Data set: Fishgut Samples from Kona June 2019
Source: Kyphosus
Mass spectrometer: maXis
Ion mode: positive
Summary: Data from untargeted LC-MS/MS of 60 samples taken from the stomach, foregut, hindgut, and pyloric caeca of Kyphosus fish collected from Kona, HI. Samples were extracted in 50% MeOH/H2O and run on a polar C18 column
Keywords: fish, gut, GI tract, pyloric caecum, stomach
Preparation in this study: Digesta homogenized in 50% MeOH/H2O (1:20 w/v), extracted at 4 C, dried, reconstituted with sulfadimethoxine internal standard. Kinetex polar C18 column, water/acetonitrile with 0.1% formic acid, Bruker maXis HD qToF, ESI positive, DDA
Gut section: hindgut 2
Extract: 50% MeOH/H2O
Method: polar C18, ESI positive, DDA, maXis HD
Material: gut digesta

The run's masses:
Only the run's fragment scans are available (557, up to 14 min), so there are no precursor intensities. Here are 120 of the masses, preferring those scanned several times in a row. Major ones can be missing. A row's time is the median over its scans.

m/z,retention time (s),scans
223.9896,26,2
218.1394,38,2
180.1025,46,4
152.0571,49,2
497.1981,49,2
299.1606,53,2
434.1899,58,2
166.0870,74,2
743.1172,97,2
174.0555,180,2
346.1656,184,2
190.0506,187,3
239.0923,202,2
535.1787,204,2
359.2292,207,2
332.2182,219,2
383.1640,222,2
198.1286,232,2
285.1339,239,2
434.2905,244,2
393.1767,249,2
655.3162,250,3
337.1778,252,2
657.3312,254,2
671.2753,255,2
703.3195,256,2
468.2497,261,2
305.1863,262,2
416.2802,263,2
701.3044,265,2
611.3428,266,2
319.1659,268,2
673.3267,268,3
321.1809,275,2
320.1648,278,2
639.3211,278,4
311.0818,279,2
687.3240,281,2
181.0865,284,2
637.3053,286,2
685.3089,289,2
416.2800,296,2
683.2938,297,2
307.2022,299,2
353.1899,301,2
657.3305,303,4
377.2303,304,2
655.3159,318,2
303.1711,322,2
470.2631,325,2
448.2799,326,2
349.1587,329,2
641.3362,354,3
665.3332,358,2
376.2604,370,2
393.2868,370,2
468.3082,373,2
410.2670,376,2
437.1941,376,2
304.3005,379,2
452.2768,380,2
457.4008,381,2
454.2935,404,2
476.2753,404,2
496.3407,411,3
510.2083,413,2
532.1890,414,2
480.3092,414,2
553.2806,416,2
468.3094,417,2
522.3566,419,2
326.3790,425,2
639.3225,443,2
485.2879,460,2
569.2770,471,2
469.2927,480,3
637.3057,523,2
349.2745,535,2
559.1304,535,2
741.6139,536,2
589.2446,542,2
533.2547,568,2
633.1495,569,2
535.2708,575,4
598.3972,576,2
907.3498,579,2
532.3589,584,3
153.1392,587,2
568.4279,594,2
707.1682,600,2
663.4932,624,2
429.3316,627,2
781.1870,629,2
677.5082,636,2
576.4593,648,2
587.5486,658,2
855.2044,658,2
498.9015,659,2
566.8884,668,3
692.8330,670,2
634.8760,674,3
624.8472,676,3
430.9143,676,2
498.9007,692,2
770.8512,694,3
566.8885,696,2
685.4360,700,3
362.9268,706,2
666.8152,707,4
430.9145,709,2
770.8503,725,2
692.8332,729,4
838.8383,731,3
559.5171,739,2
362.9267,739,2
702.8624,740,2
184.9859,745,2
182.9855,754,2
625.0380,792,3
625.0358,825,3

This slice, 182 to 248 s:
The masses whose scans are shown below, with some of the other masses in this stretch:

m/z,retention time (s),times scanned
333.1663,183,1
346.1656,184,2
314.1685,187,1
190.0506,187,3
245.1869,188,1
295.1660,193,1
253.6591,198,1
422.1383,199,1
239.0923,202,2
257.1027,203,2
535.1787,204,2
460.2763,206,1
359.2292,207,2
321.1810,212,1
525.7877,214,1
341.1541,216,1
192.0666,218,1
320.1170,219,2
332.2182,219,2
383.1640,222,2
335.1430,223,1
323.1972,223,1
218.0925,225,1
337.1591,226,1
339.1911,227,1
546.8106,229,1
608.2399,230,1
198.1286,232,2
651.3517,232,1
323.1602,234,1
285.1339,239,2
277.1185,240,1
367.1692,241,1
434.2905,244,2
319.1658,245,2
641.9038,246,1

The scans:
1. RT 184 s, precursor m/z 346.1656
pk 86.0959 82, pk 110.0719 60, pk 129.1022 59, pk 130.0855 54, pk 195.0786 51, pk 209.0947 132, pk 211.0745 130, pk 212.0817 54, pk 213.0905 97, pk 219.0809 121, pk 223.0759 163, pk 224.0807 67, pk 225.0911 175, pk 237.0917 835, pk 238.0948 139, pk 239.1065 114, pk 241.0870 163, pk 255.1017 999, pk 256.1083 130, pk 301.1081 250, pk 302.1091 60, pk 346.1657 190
The ion is C19H24NO5+. Confidence 0.94.
Annotated peaks:
- 346.1657 = C19H24NO5+ (precursor)
- 301.1081 = C17H17O5+ loss of C2H7N
- 255.1017 = C16H15O3+ loss of C3H9NO2
- 241.0870 = C15H13O3+
- 239.1065 = C16H15O2+
- 237.0917 = C16H13O2+
- 225.0911 = C15H13O2+
- 219.0809 = C16H11O+
- 213.0905 = C14H13O2+
- 211.0745 = C14H11O2+
- 86.0959 = C5H12N+

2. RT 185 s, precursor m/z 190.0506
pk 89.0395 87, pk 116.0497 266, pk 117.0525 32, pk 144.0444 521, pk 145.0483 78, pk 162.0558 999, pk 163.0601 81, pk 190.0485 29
Tentatively Kynurenic acid, O=C(O)c1cc(=O)c2ccccc2[nH]1 (C10H7NO3, [M+H]+). Confidence 0.53. Likely class: Quinolines and derivatives.
Annotated peaks:
- 190.0485 = C10H8NO3+ (precursor)
- 162.0558 = C9H8NO2+ loss of CO
- 144.0444 = C9H6NO+ loss of CH2O2
- 116.0497 = C8H6N+ loss of C2H2O3
- 89.0395 = C7H5+
Chance of each structure for C10H7NO3 [M+H]+:
- Kynurenic acid, O=C(O)c1cc(=O)c2ccccc2[nH]1 (0.53)
- 8-hydroxy-2-quinolinecarboxylic acid, O=C(O)c1ccc2cccc(O)c2n1 (0.05)
- something else (0.42)

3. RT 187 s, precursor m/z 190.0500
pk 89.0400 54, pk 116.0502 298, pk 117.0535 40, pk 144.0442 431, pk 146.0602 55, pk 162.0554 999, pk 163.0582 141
Tentatively Kynurenic acid, O=C(O)c1cc(=O)c2ccccc2[nH]1 (C10H7NO3, [M+H]+). Confidence 0.53.
Annotated peaks:
- 162.0554 = C9H8NO2+ loss of CO
- 146.0602 = C9H8NO+ loss of CO2
- 144.0442 = C9H6NO+ loss of CH2O2
- 116.0502 = C8H6N+ loss of C2H2O3
Chance of each structure for C10H7NO3 [M+H]+:
- Kynurenic acid, O=C(O)c1cc(=O)c2ccccc2[nH]1 (0.53)
- 8-hydroxy-2-quinolinecarboxylic acid, O=C(O)c1ccc2cccc(O)c2n1 (0.05)
- something else (0.42)

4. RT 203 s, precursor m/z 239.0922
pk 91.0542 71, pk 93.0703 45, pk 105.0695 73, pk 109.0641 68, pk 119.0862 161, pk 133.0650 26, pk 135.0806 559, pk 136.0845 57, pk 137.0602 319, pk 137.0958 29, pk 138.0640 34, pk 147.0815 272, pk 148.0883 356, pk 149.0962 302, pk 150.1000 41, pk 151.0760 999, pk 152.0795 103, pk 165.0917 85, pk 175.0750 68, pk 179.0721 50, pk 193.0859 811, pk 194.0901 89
C12H15O5+; most likely C12H14O5 as [M+H]+. No structure assigned. Confidence 0.76.
Annotated peaks:
- 193.0859 = C11H13O3+ loss of CH2O2
- 175.0750 = C11H11O2+ loss of CH2O2 + H2O
- 165.0917 = C10H13O2+ loss of C2H2O3
- 151.0760 = C9H11O2+ loss of C3H4O3
- 149.0962 = C10H13O+ loss of C2H2O4
- 148.0883 = C10H12O+•
- 147.0815 = C10H11O+ loss of C2H4O4
- 137.0602 = C8H9O2+
- 135.0806 = C9H11O+
- 119.0862 = C9H11+
- 109.0641 = C7H9O+
- 105.0695 = C8H9+
- 93.0703 = C7H9+
- 91.0542 = C7H7+

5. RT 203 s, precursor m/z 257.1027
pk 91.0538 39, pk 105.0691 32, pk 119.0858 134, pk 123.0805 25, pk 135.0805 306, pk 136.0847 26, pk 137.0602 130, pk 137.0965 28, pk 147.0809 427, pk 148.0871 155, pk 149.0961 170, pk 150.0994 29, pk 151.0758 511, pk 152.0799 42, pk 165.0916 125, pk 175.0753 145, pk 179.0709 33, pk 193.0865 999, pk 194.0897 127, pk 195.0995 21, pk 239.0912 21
C12H17O6+; most likely C12H16O6 as [M+H]+. No structure assigned. Confidence 0.93.
Annotated peaks:
- 193.0865 = C11H13O3+ loss of CH2O2 + H2O
- 175.0753 = C11H11O2+
- 165.0916 = C10H13O2+ loss of C2H4O4
- 151.0758 = C9H11O2+
- 149.0961 = C10H13O+
- 147.0809 = C10H11O+
- 137.0602 = C8H9O2+
- 135.0805 = C9H11O+
- 119.0858 = C9H11+
Chance of each structure for C12H16O6 [M+H]+:
- Paralactonic acid D, CC1C=C(CCC(=O)O)C(=O)OC1CCC(=O)O (0.07)
- CC1(C)CC(=O)C(C(CC(=O)O)C(=O)O)=C(O)C1 (0.04)
- something else (0.89)

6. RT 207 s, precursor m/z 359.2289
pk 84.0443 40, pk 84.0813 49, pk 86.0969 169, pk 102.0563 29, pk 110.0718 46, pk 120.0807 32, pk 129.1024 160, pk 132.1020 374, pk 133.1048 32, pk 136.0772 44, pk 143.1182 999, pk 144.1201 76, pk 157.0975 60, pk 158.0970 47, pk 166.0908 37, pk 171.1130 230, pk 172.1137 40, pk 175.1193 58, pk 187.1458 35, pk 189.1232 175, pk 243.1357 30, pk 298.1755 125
C16H31N4O5+; most likely C16H30N4O5 as [M+H]+. No structure assigned. Confidence 0.94.
Annotated peaks:
- 298.1755 = C14H24N3O4+ loss of C2H7NO
- 189.1232 = C8H17N2O3+
- 175.1193 = C6H15N4O2+
- 171.1130 = C8H15N2O2+
- 158.0970 = C11H12N+
- 157.0975 = C7H13N2O2+
- 143.1182 = C7H15N2O+
- 132.1020 = C6H14NO2+
- 129.1024 = C6H13N2O+
- 110.0718 = C5H8N3+
- 86.0969 = C5H12N+
- 84.0813 = C5H10N+
- 84.0443 = C4H6NO+

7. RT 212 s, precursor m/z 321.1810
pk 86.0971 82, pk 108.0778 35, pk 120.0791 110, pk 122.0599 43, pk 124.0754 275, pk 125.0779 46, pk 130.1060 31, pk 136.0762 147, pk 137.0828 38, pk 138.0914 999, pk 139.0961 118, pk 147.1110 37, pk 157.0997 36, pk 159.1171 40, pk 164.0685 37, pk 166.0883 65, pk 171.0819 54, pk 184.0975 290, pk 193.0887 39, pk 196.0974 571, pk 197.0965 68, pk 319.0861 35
Small ions: 86.0971 C5H12N+. Candidate ion formulas, none certain: C17H25N2O4+, score 0.48.

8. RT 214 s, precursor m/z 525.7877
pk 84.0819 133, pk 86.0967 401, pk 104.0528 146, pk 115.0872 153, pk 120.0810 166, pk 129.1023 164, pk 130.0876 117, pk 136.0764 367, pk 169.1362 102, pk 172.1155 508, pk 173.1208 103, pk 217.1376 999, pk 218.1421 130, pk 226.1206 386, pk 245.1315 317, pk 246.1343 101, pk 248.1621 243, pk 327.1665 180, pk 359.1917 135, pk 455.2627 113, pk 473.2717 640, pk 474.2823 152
Small ions: 136.0764 C8H10NO+, 130.0876 C6H12NO2+, 120.0810 C8H10N+, 115.0872 C5H11N2O+, 86.0967 C5H12N+, 84.0819 C5H10N+. Often a marker: 136.0764 (tyrosine immonium), 120.0810 (phenylalanine immonium), 86.0967 (leucine or isoleucine immonium); isomers are possible.

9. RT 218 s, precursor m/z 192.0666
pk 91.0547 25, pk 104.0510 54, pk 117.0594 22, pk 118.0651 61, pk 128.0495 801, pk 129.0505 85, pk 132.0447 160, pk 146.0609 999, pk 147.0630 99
[M+H]+ of (2-oxo-2,3-dihydro-1H-indol-3-yl)acetic acid (C10H9NO3); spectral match. O=C(O)CC1C(O)=Nc2ccccc21 The isomer 2-oxo-1,2,3,4-tetrahydroquinoline-4-carboxylic acid (O=C1CC(C(=O)O)c2ccccc2N1) fits about as well.
Annotated peaks:
- 146.0609 = C9H8NO+ loss of CH2O2
- 132.0447 = C8H6NO+ loss of C2H4O2
- 128.0495 = C9H6N+ loss of CH2O2 + H2O
- 118.0651 = C8H8N+ loss of C2H2O3
- 91.0547 = C7H7+

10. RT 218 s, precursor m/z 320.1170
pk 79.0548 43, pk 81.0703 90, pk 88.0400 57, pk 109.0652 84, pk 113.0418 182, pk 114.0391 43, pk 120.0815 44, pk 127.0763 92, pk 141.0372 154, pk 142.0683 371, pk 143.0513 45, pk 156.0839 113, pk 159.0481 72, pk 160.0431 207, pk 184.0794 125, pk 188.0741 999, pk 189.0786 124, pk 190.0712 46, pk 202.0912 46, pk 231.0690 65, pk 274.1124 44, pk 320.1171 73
C13H22NO6S+; most likely C13H21NO6S as [M+H]+. No structure assigned. Confidence 0.77.
Annotated peaks:
- 320.1171 = C13H22NO6S+ (precursor)
- 274.1124 = C12H20NO4S+ loss of CH2O2
- 231.0690 = C10H15O4S+ loss of C3H7NO2
- 202.0912 = C9H16NO2S+
- 190.0712 = C7H12NO5+
- 188.0741 = C8H14NO2S+
- 184.0794 = C9H14NOS+
- 160.0431 = C6H10NO2S+
- 159.0481 = C7H11O2S+
- 156.0839 = C8H14NS+
- 142.0683 = C7H12NS+
- 141.0372 = C7H9OS+
- 127.0763 = C7H11O2+
- 120.0815 = C8H10N+
- 113.0418 = C6H9S+
- 109.0652 = C7H9O+
- 88.0400 = C3H6NO2+
- 81.0703 = C6H9+
- 79.0548 = C6H7+

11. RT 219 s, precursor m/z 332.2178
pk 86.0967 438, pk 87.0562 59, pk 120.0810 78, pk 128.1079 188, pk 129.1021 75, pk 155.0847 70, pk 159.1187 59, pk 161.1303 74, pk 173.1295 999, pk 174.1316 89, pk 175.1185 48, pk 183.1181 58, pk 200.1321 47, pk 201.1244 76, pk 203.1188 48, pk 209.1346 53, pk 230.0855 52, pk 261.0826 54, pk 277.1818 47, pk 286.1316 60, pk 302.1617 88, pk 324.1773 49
C15H30N3O5+; most likely C15H29N3O5 as [M+H]+. No structure assigned. Confidence 0.90.
Annotated peaks:
- 203.1188 = C12H15N2O+
- 201.1244 = C9H17N2O3+
- 183.1181 = C14H15+
- 173.1295 = C8H17N2O2+
- 129.1021 = C6H13N2O+
- 128.1079 = C7H14NO+
- 120.0810 = C8H10N+
- 87.0562 = C3H7N2O+
- 86.0967 = C5H12N+
Chance of each structure for C15H29N3O5 [M+H]+:
- Ser-Leu-Leu, CC(C)CC(NC(=O)C(CC(C)C)NC(=O)C(N)CO)C(=O)O (0.08)
- Ser-Leu-Ile, CCC(C)C(NC(=O)C(CC(C)C)NC(=O)C(N)CO)C(=O)O (0.05)
- Ser-Ile-Ile, CCC(C)C(NC(=O)C(NC(=O)C(N)CO)C(C)CC)C(=O)O (0.05)
- Ser-Ile-Leu, CCC(C)C(NC(=O)C(N)CO)C(=O)NC(CC(C)C)C(=O)O (0.04)
- something else (0.78)

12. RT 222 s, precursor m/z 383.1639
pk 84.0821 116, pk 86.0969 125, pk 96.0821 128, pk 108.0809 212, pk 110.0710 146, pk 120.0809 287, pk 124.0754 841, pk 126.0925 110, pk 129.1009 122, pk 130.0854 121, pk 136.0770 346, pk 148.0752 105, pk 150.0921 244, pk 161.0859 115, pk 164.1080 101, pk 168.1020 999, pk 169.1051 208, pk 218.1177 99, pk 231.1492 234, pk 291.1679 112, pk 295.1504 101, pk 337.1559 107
Small ions: 164.1080 C10H14NO+, 150.0921 C9H12NO+, 136.0770 C8H10NO+, 126.0925 C7H12NO+, 120.0809 C8H10N+, 110.0710 C5H8N3+, 108.0809 C7H10N+, 86.0969 C5H12N+. Often a marker: 136.0770 (tyrosine immonium), 120.0809 (phenylalanine immonium); isomers are possible.

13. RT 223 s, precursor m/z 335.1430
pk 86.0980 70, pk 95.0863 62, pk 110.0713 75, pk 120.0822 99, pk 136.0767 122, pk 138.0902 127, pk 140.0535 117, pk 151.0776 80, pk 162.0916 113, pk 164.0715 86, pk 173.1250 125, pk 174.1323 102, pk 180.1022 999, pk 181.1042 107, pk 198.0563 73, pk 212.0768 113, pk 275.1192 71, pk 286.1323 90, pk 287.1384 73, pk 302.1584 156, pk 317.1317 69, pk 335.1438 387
Small ions: 136.0767 C8H10NO+, 110.0713 C5H8N3+, 95.0863 C7H11+.

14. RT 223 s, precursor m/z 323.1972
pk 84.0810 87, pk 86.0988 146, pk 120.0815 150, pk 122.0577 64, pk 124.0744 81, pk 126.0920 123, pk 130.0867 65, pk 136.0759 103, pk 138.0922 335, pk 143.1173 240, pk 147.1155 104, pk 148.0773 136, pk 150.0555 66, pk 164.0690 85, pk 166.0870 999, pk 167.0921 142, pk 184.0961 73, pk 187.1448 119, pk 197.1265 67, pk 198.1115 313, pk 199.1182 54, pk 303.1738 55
Ion formula probably C17H27N2O4+. The call may need more than this one scan. Confidence 0.66.
Annotated peaks:
- 187.1448 = C9H19N2O2+
- 184.0961 = C9H14NO3+
- 166.0870 = C9H12NO2+
- 150.0555 = C8H8NO2+
- 143.1173 = C7H15N2O+
- 138.0922 = C8H12NO+
- 136.0759 = C8H10NO+
- 130.0867 = C6H12NO2+
- 126.0920 = C7H12NO+
- 120.0815 = C8H10N+
- 84.0810 = C5H10N+

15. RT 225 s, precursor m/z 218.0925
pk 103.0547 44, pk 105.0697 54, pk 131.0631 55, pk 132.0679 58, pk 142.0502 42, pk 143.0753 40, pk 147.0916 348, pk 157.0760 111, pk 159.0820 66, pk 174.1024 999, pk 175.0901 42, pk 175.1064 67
C11H12N3O2+; most likely C11H11N3O2 as [M+H]+. No structure assigned. Confidence 0.75.
Annotated peaks:
- 174.1024 = C10H12N3+ loss of CO2
- 157.0760 = C10H9N2+ loss of CH3NO2
- 147.0916 = C9H11N2+ loss of C2HNO2
- 105.0697 = C8H9+
- 103.0547 = C8H7+

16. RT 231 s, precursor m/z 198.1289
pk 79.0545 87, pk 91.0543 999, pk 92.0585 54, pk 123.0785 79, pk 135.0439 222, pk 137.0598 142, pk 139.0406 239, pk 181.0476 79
The ion is C14H16N+. Confidence 0.96.
Annotated peaks:
- 91.0543 = C7H7+
- 79.0545 = C6H7+

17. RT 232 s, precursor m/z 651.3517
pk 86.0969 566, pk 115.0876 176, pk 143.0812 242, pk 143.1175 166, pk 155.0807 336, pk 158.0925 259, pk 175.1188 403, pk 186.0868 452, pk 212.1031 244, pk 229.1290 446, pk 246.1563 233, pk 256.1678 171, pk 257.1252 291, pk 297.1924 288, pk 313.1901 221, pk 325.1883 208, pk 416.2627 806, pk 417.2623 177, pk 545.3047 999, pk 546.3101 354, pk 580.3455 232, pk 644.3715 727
Small ions: 158.0925 C6H12N3O2+, 143.0812 C6H11N2O2+, 115.0876 C5H11N2O+, 86.0969 C5H12N+. Often a marker: 86.0969 (leucine or isoleucine immonium); isomers are possible.

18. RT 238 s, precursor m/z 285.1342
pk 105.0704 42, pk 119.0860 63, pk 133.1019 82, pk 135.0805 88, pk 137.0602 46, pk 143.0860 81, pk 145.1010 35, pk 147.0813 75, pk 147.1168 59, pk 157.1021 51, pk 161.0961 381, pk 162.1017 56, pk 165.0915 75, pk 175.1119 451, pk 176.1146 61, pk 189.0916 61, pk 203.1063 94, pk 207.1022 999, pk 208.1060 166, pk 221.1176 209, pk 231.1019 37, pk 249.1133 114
C14H21O6+; most likely C14H20O6 as [M+H]+. No structure assigned. Confidence 0.96.
Annotated peaks:
- 249.1133 = C14H17O4+ loss of 2 H2O
- 221.1176 = C13H17O3+ loss of CH2O2 + H2O
- 207.1022 = C12H15O3+ loss of C2H6O3
- 203.1063 = C13H15O2+
- 189.0916 = C12H13O2+
- 175.1119 = C12H15O+
- 165.0915 = C10H13O2+
- 161.0961 = C11H13O+
- 157.1021 = C12H13+
- 147.1168 = C11H15+
- 147.0813 = C10H11O+
- 143.0860 = C11H11+
- 137.0602 = C8H9O2+
- 135.0805 = C9H11O+
- 133.1019 = C10H13+
- 119.0860 = C9H11+
- 105.0704 = C8H9+

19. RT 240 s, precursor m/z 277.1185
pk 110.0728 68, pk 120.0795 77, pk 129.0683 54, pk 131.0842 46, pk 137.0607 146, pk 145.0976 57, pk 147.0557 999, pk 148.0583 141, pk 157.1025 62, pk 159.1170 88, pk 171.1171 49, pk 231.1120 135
Ion formula probably C14H17N2O4+. Confidence 0.70.
Annotated peaks:
- 231.1120 = C13H15N2O2+ loss of CH2O2
- 171.1171 = C13H15+
- 159.1170 = C12H15+
- 157.1025 = C12H13+
- 147.0557 = C8H7N2O+
- 145.0976 = C6H13N2O2+
- 137.0607 = C8H9O2+

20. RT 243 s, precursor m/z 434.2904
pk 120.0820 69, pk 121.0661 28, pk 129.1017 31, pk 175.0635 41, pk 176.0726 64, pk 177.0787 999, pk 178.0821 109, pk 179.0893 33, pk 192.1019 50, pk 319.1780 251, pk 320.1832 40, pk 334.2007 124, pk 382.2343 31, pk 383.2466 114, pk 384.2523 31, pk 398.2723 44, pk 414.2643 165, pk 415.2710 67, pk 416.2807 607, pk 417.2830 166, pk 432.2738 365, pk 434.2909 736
Ion formula probably C25H40NO5+. Confidence 0.73.
Annotated peaks:
- 434.2909 = C25H40NO5+ (precursor)
- 416.2807 = C25H38NO4+ loss of H2O
- 398.2723 = C25H36NO3+ loss of 2 H2O
- 383.2466 = C24H33NO3+•
- 334.2007 = C19H28NO4+
- 319.1780 = C18H25NO4+•
- 192.1019 = C11H14NO2+
- 177.0787 = C10H11NO2+•
- 120.0820 = C8H10N+

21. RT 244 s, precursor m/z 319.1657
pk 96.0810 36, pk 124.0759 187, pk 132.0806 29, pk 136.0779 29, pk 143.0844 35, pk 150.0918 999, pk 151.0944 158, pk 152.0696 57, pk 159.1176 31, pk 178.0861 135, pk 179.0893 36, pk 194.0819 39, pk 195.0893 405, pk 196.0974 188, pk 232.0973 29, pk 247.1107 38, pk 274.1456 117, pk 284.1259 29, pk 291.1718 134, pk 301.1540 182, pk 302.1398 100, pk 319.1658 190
The ion is C17H23N2O4+. Confidence 0.93.
Annotated peaks:
- 319.1658 = C17H23N2O4+ (precursor)
- 302.1398 = C17H20NO4+ loss of NH3
- 301.1540 = C17H21N2O3+ loss of H2O
- 291.1718 = C16H23N2O3+ loss of CO
- 274.1456 = C16H20NO3+ loss of CH3NO
- 196.0974 = C10H14NO3+
- 195.0893 = C10H13NO3+•
- 178.0861 = C10H12NO2+
- 150.0918 = C9H12NO+
- 124.0759 = C7H10NO+

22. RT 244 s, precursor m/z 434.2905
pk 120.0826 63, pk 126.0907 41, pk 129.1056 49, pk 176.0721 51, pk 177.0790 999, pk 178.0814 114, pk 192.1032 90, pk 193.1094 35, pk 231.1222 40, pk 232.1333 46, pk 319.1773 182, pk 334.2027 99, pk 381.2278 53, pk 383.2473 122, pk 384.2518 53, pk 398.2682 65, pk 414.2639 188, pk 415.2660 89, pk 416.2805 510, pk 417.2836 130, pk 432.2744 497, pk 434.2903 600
Ion formula probably C25H40NO5+. Confidence 0.73.
Annotated peaks:
- 434.2903 = C25H40NO5+ (precursor)
- 416.2805 = C25H38NO4+ loss of H2O
- 398.2682 = C25H36NO3+ loss of 2 H2O
- 383.2473 = C24H33NO3+•
- 334.2027 = C19H28NO4+
- 319.1773 = C18H25NO4+•
- 232.1333 = C14H18NO2+
- 192.1032 = C11H14NO2+
- 177.0790 = C10H11NO2+•
- 176.0721 = C10H10NO2+
- 126.0907 = C7H12NO+

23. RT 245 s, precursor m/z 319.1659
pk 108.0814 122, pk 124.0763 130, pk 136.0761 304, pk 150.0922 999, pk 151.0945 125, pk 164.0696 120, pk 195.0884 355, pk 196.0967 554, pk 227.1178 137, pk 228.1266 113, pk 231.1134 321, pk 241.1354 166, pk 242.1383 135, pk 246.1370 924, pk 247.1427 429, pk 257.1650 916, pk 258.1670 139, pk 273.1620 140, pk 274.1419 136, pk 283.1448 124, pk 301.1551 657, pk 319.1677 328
The ion is C17H23N2O4+. Confidence 0.97.
Annotated peaks:
- 319.1677 = C17H23N2O4+ (precursor)
- 301.1551 = C17H21N2O3+ loss of H2O
- 283.1448 = C17H19N2O2+ loss of 2 H2O
- 273.1620 = C16H21N2O2+ loss of CH2O2
- 257.1650 = C16H21N2O+ loss of CH2O3
- 246.1370 = C14H18N2O2+•
- 242.1383 = C12H20NO4+ loss of C5H3N
- 241.1354 = C15H17N2O+ loss of C2H6O3
- 231.1134 = C13H15N2O2+ loss of C4H8O2
- 228.1266 = C14H16N2O+•
- 227.1178 = C14H15N2O+ loss of C3H8O3
- 196.0967 = C10H14NO3+
- 195.0884 = C10H13NO3+•
- 150.0922 = C9H12NO+
- 136.0761 = C8H10NO+
- 124.0763 = C7H10NO+
- 108.0814 = C7H10N+

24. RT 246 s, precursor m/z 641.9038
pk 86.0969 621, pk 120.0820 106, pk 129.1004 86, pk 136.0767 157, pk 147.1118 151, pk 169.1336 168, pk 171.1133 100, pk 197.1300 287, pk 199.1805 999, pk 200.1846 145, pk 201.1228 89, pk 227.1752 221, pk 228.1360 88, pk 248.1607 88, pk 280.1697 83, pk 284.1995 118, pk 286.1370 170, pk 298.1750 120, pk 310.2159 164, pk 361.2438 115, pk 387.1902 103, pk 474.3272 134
Small ions: 136.0767 C8H10NO+, 120.0820 C8H10N+, 86.0969 C5H12N+. Often a marker: 136.0767 (tyrosine immonium), 86.0969 (leucine or isoleucine immonium); isomers are possible.

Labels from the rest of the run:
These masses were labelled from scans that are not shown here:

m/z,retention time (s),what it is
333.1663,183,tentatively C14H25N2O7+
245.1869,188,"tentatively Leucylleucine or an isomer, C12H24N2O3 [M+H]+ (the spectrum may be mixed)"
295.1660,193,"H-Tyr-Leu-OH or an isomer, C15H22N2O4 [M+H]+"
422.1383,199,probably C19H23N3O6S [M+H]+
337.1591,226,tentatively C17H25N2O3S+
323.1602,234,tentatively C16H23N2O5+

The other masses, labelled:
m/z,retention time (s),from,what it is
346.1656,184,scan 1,C19H24NO5+
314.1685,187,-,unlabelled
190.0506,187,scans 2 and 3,"tentatively Kynurenic acid, C10H7NO3 [M+H]+"
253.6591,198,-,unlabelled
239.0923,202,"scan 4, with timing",probably [M+H-H2O]+ of the molecule that gives 257.1027 (C12H16O6)
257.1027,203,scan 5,probably C12H16O6 [M+H]+
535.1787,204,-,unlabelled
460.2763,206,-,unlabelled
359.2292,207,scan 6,probably C16H30N4O5 [M+H]+
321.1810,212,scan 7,unlabelled
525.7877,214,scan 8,unlabelled
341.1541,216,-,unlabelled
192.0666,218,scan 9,"putatively (2-oxo-2,3-dihydro-1H-indol-3-yl)acetic acid or an isomer, C10H9NO3 [M+H]+"
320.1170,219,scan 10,probably C13H21NO6S [M+H]+
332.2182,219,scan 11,probably C15H29N3O5 [M+H]+
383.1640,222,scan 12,unlabelled
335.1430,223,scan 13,unlabelled
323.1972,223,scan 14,tentatively C17H27N2O4+
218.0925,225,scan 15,probably C11H11N3O2 [M+H]+
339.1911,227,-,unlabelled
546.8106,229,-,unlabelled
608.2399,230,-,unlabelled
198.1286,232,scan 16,C14H16N+
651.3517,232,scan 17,unlabelled
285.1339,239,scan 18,probably C14H20O6 [M+H]+
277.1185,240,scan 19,tentatively C14H17N2O4+
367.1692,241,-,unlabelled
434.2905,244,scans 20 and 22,tentatively C25H40NO5+
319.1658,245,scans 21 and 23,C17H23N2O4+
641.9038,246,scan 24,unlabelled

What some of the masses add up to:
- At 203 s, 2 masses probably come from one molecule, C12H16O6: 257.1027 [M+H]+ and 239.0923 [M+H-H2O]+.